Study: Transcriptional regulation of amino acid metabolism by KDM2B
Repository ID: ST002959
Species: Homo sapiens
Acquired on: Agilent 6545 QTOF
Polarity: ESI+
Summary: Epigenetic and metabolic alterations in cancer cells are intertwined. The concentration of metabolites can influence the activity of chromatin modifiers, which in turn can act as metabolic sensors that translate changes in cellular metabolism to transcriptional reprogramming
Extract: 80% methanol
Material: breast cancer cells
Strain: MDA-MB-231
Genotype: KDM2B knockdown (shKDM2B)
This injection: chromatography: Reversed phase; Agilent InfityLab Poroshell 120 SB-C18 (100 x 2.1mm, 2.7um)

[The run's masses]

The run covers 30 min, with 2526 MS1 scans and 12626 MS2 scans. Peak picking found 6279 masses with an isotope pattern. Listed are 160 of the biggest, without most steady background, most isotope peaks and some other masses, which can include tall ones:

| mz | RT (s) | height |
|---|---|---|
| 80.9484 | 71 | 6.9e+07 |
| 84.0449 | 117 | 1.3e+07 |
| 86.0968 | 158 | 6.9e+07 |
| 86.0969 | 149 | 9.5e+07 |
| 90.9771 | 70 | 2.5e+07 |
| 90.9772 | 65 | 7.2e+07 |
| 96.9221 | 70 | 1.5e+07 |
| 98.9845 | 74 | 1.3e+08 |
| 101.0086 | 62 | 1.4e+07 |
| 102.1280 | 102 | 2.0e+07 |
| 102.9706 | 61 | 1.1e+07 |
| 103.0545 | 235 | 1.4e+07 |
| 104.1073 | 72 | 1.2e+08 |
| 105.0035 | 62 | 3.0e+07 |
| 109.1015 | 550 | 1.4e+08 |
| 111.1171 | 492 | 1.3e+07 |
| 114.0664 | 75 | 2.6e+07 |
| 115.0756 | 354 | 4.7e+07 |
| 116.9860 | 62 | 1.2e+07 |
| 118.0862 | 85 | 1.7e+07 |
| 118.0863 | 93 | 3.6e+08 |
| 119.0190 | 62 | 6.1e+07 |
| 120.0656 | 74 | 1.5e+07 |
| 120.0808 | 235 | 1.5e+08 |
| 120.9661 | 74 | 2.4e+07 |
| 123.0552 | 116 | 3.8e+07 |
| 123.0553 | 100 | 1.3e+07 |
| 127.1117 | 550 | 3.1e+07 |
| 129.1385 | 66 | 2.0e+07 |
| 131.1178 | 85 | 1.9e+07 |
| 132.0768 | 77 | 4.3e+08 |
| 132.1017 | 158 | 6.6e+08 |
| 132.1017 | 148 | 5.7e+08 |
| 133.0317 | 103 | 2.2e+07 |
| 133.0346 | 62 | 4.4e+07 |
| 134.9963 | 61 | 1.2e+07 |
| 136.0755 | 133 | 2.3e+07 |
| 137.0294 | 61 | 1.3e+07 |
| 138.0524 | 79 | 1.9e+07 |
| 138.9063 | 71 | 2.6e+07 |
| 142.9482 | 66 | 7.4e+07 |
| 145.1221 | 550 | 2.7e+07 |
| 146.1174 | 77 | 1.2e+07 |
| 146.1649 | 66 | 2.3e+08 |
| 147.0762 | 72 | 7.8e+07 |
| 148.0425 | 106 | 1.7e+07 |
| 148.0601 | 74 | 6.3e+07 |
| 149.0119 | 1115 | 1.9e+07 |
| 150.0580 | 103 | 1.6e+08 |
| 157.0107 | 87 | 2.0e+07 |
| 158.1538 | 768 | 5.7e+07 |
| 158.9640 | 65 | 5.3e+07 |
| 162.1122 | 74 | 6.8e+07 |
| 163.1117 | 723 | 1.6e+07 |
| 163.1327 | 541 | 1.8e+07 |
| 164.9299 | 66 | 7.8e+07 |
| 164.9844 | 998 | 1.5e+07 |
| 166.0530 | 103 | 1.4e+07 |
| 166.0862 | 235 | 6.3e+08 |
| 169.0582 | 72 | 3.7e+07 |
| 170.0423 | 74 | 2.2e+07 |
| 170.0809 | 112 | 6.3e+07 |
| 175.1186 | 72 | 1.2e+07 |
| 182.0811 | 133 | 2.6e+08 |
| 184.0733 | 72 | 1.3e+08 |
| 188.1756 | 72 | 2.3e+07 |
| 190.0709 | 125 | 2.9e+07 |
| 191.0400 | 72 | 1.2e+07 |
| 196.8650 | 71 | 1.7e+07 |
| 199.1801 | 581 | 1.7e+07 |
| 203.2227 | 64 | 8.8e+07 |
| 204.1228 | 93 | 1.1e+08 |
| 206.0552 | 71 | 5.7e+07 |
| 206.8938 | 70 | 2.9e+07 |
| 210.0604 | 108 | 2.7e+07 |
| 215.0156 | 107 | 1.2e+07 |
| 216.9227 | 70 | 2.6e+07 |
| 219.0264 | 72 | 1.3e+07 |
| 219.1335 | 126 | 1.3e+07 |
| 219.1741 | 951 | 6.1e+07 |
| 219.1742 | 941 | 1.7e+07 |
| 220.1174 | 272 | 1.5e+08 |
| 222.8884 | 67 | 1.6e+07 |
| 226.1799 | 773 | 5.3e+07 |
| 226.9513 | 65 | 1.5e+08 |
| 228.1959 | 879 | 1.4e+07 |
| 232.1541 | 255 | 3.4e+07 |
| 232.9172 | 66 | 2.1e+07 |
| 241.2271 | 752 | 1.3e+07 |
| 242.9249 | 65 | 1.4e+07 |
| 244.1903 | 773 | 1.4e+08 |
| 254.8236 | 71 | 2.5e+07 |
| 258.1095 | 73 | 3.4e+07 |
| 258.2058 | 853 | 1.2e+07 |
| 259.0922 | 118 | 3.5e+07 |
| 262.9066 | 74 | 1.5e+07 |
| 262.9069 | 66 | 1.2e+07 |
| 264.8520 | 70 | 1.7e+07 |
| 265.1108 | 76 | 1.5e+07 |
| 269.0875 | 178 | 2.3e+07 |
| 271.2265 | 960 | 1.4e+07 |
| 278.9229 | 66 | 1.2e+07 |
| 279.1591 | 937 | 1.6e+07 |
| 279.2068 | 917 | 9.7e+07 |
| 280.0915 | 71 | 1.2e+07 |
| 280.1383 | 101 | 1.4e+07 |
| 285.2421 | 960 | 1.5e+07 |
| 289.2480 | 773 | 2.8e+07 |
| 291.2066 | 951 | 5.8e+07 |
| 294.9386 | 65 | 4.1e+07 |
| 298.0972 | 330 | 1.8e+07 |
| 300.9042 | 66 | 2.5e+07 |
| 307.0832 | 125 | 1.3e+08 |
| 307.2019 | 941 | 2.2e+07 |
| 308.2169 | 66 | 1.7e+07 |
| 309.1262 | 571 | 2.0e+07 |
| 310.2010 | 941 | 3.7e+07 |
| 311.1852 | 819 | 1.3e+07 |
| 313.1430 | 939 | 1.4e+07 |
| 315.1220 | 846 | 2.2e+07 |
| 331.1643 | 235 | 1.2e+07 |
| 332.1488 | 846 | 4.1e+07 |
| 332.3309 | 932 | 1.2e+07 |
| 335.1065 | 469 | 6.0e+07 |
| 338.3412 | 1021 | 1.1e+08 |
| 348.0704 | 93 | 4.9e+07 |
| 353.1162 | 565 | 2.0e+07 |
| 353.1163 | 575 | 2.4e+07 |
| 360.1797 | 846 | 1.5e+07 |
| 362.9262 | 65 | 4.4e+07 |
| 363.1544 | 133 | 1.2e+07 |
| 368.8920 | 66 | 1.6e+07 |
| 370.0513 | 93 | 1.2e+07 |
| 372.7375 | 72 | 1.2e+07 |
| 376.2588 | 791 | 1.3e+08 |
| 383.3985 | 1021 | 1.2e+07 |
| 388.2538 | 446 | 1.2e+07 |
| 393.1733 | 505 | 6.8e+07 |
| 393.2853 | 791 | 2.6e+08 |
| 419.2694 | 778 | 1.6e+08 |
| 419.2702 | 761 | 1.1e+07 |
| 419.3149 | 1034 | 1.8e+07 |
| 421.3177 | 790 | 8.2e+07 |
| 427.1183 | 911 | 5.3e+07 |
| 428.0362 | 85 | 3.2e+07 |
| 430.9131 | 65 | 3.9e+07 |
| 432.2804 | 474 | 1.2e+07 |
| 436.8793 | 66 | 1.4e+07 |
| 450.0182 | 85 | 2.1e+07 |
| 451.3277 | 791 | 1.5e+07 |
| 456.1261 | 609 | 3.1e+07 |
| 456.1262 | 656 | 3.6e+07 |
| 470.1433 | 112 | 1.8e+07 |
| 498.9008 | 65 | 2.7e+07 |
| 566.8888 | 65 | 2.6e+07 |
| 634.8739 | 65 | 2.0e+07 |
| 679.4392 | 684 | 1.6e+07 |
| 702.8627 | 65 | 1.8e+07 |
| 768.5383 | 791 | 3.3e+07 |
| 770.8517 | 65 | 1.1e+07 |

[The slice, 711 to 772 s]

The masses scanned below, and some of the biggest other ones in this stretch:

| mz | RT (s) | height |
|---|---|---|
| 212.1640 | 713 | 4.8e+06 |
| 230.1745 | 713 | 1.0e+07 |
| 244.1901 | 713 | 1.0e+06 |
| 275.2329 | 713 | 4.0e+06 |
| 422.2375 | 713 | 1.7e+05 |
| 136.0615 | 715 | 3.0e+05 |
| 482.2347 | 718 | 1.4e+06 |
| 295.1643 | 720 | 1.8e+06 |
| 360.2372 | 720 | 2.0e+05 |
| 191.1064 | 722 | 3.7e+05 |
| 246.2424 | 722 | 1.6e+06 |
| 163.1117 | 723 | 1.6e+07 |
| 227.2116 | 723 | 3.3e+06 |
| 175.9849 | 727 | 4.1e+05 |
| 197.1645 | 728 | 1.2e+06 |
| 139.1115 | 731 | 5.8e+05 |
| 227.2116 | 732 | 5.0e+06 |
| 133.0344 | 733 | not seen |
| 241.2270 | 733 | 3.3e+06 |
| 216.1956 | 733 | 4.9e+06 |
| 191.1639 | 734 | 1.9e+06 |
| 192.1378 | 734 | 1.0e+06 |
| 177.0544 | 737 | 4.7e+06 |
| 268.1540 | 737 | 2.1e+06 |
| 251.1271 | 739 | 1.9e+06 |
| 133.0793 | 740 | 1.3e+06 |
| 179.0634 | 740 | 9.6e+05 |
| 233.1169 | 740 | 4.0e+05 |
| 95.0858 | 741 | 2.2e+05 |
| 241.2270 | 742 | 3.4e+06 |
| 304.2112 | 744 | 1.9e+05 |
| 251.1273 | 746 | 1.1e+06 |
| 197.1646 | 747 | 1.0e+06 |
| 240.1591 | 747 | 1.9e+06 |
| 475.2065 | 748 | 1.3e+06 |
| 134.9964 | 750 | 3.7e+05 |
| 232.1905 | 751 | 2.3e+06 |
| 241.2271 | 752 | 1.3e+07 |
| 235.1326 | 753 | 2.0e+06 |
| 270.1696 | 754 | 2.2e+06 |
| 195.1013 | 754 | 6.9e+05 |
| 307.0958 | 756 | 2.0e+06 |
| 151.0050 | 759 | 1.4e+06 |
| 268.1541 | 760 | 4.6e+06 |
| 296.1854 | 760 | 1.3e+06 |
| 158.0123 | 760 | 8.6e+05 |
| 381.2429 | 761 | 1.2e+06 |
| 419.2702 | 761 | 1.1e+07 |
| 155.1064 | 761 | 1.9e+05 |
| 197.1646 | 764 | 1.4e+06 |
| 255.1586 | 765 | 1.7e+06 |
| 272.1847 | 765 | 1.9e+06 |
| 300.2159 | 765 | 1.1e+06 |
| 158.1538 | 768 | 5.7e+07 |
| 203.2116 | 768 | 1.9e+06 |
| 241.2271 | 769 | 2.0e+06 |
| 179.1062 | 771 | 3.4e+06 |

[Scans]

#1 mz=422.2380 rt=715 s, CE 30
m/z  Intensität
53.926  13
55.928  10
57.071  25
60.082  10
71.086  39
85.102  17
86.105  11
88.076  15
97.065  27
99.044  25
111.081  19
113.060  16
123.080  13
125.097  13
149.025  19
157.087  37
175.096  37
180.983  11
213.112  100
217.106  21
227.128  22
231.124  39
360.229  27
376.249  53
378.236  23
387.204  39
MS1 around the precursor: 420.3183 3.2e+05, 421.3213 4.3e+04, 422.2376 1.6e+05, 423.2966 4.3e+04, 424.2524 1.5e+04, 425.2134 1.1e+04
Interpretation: Precursor loses H2O + NH3 to 387.204. Small ions: 157.087 C8H13O3+, 125.097 C8H13O+, 113.060 C6H9O2+, 111.081 C7H11O+, 99.044 C5H7O2+, 97.065 C6H9O+, 88.076 C4H10NO+, 85.102 C6H13+, 71.086 C5H11+. Formula: undetermined. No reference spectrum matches.

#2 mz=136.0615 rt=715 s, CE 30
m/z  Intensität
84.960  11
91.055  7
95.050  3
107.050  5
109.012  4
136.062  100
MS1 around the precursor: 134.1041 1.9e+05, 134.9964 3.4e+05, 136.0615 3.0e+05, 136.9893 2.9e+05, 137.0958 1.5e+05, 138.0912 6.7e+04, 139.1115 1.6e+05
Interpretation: Tentative composition C5H6N5+. A better scan would help confirm this.

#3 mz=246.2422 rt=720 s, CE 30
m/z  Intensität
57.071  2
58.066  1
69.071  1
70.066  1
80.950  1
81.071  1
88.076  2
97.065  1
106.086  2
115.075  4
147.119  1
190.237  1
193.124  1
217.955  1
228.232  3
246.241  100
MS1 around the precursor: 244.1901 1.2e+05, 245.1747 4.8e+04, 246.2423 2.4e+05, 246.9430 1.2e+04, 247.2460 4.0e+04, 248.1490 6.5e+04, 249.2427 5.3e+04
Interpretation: Precursor loses H2O to 228.232. Small ions: 88.076 C4H10NO+, 58.066 C3H8N+. Formula: undetermined. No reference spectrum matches.

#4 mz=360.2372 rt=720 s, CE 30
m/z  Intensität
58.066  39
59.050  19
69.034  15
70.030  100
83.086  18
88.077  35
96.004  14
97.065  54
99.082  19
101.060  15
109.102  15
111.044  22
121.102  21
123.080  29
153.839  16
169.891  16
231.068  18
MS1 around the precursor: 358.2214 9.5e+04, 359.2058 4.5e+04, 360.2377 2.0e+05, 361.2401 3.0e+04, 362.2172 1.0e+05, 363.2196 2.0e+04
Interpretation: Tentative composition C18H34NO6+. A better scan would help confirm this.
Peak formulas, by exact mass:
- 123.080 C8H11O+
- 121.102 C9H13+
- 111.044 C6H7O2+
- 109.102 C8H13+
- 101.060 C5H9O2+
- 99.082 C6H11O+
- 97.065 C6H9O+
- 88.077 C4H10NO+
- 83.086 C6H11+
- 69.034 C4H5O+
- 59.050 C3H7O+
- 58.066 C3H8N+

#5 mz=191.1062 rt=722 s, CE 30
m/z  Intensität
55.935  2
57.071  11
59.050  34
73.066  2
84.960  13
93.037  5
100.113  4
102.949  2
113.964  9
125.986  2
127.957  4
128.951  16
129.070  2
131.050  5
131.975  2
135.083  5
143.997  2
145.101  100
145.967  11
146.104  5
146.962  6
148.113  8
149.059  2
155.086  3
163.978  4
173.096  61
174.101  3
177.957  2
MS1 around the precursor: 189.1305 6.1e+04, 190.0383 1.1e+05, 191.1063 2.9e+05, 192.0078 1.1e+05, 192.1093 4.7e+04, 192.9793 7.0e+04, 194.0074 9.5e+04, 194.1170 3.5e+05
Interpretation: [M+H]+ of C12H14O2; best candidate, uncertain: Butylphthalide, CCCCC1OC(=O)c2ccccc21.
Possible structures for C12H14O2 [M+H]+ (probability):
- Butylphthalide, CCCCC1OC(=O)c2ccccc21 58%
- not listed 42%
Peak formulas, by exact mass:
- 173.096 C12H13O+ (H2O lost)
- 145.101 C11H13+ (CH2O2 lost)
- 131.050 C9H7O+ (C3H8O lost)
- 59.050 C3H7O+
- 57.071 C4H9+

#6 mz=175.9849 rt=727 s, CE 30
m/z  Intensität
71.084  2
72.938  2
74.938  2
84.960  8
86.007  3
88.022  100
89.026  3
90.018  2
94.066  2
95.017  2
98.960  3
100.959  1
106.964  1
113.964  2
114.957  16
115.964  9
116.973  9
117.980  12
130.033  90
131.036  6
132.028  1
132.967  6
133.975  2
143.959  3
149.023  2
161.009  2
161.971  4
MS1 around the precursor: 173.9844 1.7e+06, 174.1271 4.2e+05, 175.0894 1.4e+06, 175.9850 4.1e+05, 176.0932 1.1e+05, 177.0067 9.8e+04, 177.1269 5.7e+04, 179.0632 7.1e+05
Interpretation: Likely inorganic or metal-containing ion. A better scan would help confirm this.

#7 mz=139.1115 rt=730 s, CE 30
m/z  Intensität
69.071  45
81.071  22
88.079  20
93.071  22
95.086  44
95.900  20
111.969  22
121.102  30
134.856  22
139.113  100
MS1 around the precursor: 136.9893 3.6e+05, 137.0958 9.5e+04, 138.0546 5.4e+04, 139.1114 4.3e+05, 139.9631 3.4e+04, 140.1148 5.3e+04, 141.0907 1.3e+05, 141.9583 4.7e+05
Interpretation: Ion C9H15O+, likely [M+H]+ of C9H14O; structure open.
Possible structures for C9H14O [M+H]+ (probability):
- Isophorone, CC1=CC(=O)CC(C)(C)C1 17%
- 1,5-dimethylbicyclo[2.2.1]heptan-2-one, CC1CC2(C)CC1CC2=O 4%
- 2-(3-methylcyclohex-2-en-1-yl)acetaldehyde, CC1=CC(CC=O)CCC1 4%
- not listed 75%
Peak formulas, by exact mass:
- 139.113 C9H15O+ precursor
- 121.102 C9H13+ (H2O lost)
- 95.086 C7H11+ (C2H4O lost)
- 93.071 C7H9+ (C2H6O lost)
- 81.071 C6H9+ (C3H6O lost)
- 69.071 C5H9+ (C4H6O lost)

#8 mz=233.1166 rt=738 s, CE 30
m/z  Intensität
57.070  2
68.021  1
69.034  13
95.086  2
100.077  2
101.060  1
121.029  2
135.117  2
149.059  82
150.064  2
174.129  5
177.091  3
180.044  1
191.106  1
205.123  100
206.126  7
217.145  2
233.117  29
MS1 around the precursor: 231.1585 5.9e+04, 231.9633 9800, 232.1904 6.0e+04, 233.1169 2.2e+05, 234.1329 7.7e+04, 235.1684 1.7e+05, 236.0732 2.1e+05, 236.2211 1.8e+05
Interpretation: Tentative composition C14H17O3+. Another ion of the same compound would help confirm this.
Peak formulas, by exact mass:
- 233.117 C14H17O3+ precursor
- 205.123 C13H17O2+ (CO lost)
- 149.059 C9H9O2+ (C5H8O lost)
- 69.034 C4H5O+

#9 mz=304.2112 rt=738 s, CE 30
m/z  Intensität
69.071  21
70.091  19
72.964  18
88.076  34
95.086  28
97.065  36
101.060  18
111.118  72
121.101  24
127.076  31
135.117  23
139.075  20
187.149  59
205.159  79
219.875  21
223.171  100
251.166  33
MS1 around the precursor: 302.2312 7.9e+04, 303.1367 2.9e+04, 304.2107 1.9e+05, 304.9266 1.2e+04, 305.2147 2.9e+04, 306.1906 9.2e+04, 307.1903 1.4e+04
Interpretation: The ion is C15H30NO5+.
Peak formulas, by exact mass:
- 251.166 C15H23O3+ (2 H2O + NH3 lost)
- 205.159 C14H21O+
- 187.149 C14H19+
- 139.075 C8H11O2+
- 135.117 C10H15+
- 127.076 C7H11O2+
- 121.101 C9H13+
- 111.118 C8H15+
- 101.060 C5H9O2+
- 97.065 C6H9O+
- 95.086 C7H11+
- 69.071 C5H9+

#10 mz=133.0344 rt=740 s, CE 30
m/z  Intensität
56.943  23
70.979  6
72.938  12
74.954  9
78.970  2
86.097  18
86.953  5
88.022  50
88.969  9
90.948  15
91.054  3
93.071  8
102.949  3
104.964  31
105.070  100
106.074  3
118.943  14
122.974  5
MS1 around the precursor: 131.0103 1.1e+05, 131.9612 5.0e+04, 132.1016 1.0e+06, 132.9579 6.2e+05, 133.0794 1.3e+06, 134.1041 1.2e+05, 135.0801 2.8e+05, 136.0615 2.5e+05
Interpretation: Formula: undetermined. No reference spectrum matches.

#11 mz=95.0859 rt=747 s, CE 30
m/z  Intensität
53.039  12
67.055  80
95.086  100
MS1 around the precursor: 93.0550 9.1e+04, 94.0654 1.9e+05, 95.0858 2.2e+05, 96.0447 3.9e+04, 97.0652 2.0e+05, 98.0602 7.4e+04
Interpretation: Tentative composition C7H11+.
Possible structures for C7H10 [M+H]+ (probability):
- 2-ethyl-4-methylbicyclo[1.1.0]but-1(3)-ene, CCC1C2=C1C2C 4%
- 1-ethynyl-2,3-dimethylcyclopropane, C#CC1C(C)C1C 4%
- 1-ethyl-2-ethynylcyclopropane, C#CC1CC1CC 3%
- not listed 89%
Peak formulas, by exact mass:
- 95.086 C7H11+ precursor
- 67.055 C5H7+ (C2H4 lost)
- 53.039 C4H5+ (C3H6 lost)

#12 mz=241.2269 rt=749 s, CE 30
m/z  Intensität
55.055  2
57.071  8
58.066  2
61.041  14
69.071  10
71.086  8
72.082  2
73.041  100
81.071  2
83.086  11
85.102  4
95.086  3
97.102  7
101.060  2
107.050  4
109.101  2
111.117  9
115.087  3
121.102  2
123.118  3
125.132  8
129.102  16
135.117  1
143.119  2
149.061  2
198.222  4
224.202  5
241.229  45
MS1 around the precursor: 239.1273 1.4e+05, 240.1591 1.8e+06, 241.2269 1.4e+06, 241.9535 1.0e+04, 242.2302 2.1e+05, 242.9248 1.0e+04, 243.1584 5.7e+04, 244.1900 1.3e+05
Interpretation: Ion C14H29N2O+, likely [M+H]+ of C14H28N2O; structure open.
Possible structures for C14H28N2O [M+H]+ (probability):
- 4-undecylimidazolidin-2-one, CCCCCCCCCCCC1CNC(=O)N1 8%
- 5,5-dipentyl-1,3-diazinan-2-one, CCCCCC1(CCCCC)CNC(=O)NC1 7%
- 4,5,6-tri(propan-2-yl)-1,3-diazepan-2-one, CC(C)C1CNC(=O)NC(C(C)C)C1C(C)C 4%
- CCCCCC1(CCCCC)CCNC(=O)N1 (in silico) 3%
- not listed 78%
Peak formulas, by exact mass:
- 241.229 C14H29N2O+ precursor
- 224.202 C14H26NO+ (NH3 lost)
- 198.222 C13H28N+ (HNCO lost)
- 129.102 C6H13N2O+
- 125.132 C9H17+
- 111.117 C8H15+
- 97.102 C7H13+
- 85.102 C6H13+
- 83.086 C6H11+
- 73.041 C2H5N2O+
- 71.086 C5H11+
- 69.071 C5H9+
- 57.071 C4H9+

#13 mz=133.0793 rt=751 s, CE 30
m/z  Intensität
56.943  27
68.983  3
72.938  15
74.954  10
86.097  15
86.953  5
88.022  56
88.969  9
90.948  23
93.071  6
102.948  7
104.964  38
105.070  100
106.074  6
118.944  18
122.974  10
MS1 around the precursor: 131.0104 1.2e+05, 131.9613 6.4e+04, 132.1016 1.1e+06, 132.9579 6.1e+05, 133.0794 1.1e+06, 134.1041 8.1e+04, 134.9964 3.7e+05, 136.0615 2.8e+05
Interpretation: Tentative composition C5H13N2S+. Much of the strong signal is not assigned to this ion.

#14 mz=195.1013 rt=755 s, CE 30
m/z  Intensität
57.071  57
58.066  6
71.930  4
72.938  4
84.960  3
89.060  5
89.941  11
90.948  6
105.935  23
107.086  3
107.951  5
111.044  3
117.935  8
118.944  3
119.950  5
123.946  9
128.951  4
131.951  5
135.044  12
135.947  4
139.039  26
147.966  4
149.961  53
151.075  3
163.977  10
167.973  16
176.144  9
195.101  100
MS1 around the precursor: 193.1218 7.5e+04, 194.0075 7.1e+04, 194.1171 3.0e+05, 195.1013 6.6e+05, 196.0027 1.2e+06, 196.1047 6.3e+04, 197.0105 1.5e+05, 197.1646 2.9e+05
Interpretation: Ion C11H15O3+, likely [M+H]+ of C11H14O3; structure open.

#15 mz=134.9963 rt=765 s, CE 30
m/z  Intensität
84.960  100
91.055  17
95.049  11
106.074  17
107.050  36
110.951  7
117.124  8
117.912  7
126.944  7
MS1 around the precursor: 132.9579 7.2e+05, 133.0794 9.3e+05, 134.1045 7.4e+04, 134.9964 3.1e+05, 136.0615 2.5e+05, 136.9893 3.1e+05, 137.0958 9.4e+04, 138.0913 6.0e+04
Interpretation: Formula: undetermined. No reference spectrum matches.

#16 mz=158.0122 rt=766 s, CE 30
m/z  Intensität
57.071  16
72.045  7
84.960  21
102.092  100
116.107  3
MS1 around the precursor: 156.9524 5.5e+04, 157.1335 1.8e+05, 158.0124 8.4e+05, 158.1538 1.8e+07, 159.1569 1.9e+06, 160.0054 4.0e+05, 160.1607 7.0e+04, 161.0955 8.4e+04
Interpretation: Formula: undetermined. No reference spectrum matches. The spectrum may be mixed.

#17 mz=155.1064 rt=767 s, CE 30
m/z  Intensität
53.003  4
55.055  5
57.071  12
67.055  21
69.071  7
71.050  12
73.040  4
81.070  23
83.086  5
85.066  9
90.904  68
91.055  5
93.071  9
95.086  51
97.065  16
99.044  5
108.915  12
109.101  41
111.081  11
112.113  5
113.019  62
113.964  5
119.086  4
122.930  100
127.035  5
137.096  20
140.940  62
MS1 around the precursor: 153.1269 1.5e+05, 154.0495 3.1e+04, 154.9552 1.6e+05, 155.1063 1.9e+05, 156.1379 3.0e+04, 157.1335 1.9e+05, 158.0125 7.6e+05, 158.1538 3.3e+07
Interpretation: Ion C9H15O2+, likely [M+H]+ of C9H14O2; structure open. Much of the strong signal is not assigned to this ion.

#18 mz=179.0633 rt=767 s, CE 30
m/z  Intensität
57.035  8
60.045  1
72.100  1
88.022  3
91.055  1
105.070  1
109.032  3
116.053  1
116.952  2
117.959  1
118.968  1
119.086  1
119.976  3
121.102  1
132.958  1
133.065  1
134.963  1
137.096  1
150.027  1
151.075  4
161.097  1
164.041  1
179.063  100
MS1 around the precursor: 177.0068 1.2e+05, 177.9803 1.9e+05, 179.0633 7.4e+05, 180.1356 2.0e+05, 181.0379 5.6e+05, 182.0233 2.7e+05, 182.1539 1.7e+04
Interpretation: Small ions: 119.086 C9H11+, 105.070 C8H9+, 91.055 C7H7+. Formula: undetermined. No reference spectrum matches.

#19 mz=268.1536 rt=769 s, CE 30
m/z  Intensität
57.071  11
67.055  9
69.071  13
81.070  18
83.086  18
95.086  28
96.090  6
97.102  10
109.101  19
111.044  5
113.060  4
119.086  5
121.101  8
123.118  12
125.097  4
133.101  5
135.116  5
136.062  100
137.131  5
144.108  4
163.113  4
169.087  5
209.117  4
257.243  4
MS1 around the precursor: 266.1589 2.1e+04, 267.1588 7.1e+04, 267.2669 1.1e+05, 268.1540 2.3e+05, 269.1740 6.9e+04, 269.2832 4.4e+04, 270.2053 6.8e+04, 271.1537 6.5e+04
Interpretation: Tentative composition C14H22NO4+.
Peak formulas, by exact mass:
- 209.117 C12H17O3+ (C2H5NO lost)
- 169.087 C9H13O3+ (C5H9NO lost)
- 163.113 C11H15O+
- 133.101 C10H13+
- 123.118 C9H15+
- 121.101 C9H13+
- 119.086 C9H11+
- 113.060 C6H9O2+
- 111.044 C6H7O2+
- 109.101 C8H13+
- 97.102 C7H13+
- 95.086 C7H11+
- 83.086 C6H11+
- 81.070 C6H9+
- 69.071 C5H9+
- 67.055 C5H7+
- 57.071 C4H9+

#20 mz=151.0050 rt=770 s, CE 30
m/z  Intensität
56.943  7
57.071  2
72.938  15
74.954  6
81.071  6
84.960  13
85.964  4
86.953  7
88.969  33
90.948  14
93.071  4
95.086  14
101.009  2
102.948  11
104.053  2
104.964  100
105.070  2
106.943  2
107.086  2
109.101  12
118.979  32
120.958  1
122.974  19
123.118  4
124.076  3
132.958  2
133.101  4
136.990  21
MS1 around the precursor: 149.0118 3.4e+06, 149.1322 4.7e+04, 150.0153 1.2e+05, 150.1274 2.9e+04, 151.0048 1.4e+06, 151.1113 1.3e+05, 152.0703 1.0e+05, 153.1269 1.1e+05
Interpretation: Likely inorganic or metal-containing ion.

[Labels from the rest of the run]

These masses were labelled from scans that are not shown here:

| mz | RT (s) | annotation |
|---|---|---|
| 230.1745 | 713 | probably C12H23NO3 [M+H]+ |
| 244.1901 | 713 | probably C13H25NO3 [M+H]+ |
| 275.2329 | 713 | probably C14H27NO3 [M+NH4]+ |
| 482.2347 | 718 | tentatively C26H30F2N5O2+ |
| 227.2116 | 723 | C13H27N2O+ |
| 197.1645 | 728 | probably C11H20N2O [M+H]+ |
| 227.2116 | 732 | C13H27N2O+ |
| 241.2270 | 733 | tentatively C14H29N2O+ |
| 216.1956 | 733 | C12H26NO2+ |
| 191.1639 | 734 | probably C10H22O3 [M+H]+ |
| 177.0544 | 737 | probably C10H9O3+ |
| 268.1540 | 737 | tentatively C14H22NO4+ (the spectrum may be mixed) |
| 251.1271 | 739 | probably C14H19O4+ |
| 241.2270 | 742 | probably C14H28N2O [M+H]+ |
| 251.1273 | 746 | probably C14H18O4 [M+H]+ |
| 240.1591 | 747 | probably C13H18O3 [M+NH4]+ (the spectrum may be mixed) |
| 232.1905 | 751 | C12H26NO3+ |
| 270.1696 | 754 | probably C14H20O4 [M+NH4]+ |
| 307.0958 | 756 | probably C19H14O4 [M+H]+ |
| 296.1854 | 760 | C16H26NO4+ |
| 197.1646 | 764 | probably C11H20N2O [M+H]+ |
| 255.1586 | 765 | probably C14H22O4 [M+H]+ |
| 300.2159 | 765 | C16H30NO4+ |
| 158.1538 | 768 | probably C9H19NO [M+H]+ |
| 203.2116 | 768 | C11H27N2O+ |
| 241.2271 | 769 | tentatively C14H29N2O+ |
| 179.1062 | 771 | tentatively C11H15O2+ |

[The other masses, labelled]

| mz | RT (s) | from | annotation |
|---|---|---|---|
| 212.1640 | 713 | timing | probably [M+H-H2O]+ of the molecule that gives 230.1745 (C12H23NO3) |
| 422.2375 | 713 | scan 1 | not assigned |
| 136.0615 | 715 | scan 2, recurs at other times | tentatively C5H6N5+ (perhaps background, or a peak's tail) |
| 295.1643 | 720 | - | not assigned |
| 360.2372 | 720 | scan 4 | tentatively C18H34NO6+ |
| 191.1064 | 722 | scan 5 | tentatively Butylphthalide, C12H14O2 [M+H]+ |
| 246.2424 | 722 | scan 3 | not assigned |
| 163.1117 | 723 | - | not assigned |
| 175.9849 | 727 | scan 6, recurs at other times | probably an inorganic or metal-containing ion (perhaps background, or a peak's tail) |
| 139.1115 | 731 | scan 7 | probably C9H14O [M+H]+ |
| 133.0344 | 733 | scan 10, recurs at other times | not assigned (perhaps background, or a peak's tail) |
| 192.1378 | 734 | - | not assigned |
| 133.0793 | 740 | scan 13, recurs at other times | tentatively C5H13N2S+ (the spectrum may be mixed) (perhaps background, or a peak's tail) |
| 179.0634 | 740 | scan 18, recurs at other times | not assigned (perhaps background, or a peak's tail) |
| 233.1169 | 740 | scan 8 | tentatively C14H17O3+ |
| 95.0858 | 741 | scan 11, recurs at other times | tentatively C7H11+ (perhaps background, or a peak's tail) |
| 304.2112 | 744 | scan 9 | C15H30NO5+ |
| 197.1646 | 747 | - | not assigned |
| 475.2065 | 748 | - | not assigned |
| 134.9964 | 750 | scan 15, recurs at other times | not assigned (perhaps background, or a peak's tail) |
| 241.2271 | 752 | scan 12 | probably C14H28N2O [M+H]+ |
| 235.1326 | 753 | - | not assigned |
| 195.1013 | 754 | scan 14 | probably C11H14O3 [M+H]+ |
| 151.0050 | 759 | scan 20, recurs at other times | probably an inorganic or metal-containing ion (perhaps background, or a peak's tail) |
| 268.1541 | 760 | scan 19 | tentatively C14H22NO4+ |
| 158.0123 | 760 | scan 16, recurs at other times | not assigned (perhaps background, or a peak's tail) |
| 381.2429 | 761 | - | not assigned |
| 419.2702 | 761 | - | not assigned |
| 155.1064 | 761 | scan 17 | probably C9H14O2 [M+H]+ (the spectrum may be mixed) |
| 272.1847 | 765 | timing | probably [M+NH4]+ of the molecule that gives 255.1586 (C14H22O4) |

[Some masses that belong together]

- At 713 s, 2 masses probably come from one molecule, C12H23NO3: 230.1745 [M+H]+ and 212.1640 [M+H-H2O]+.
- At 765 s, 2 masses probably come from one molecule, C14H22O4: 255.1586 [M+H]+ and 272.1847 [M+NH4]+.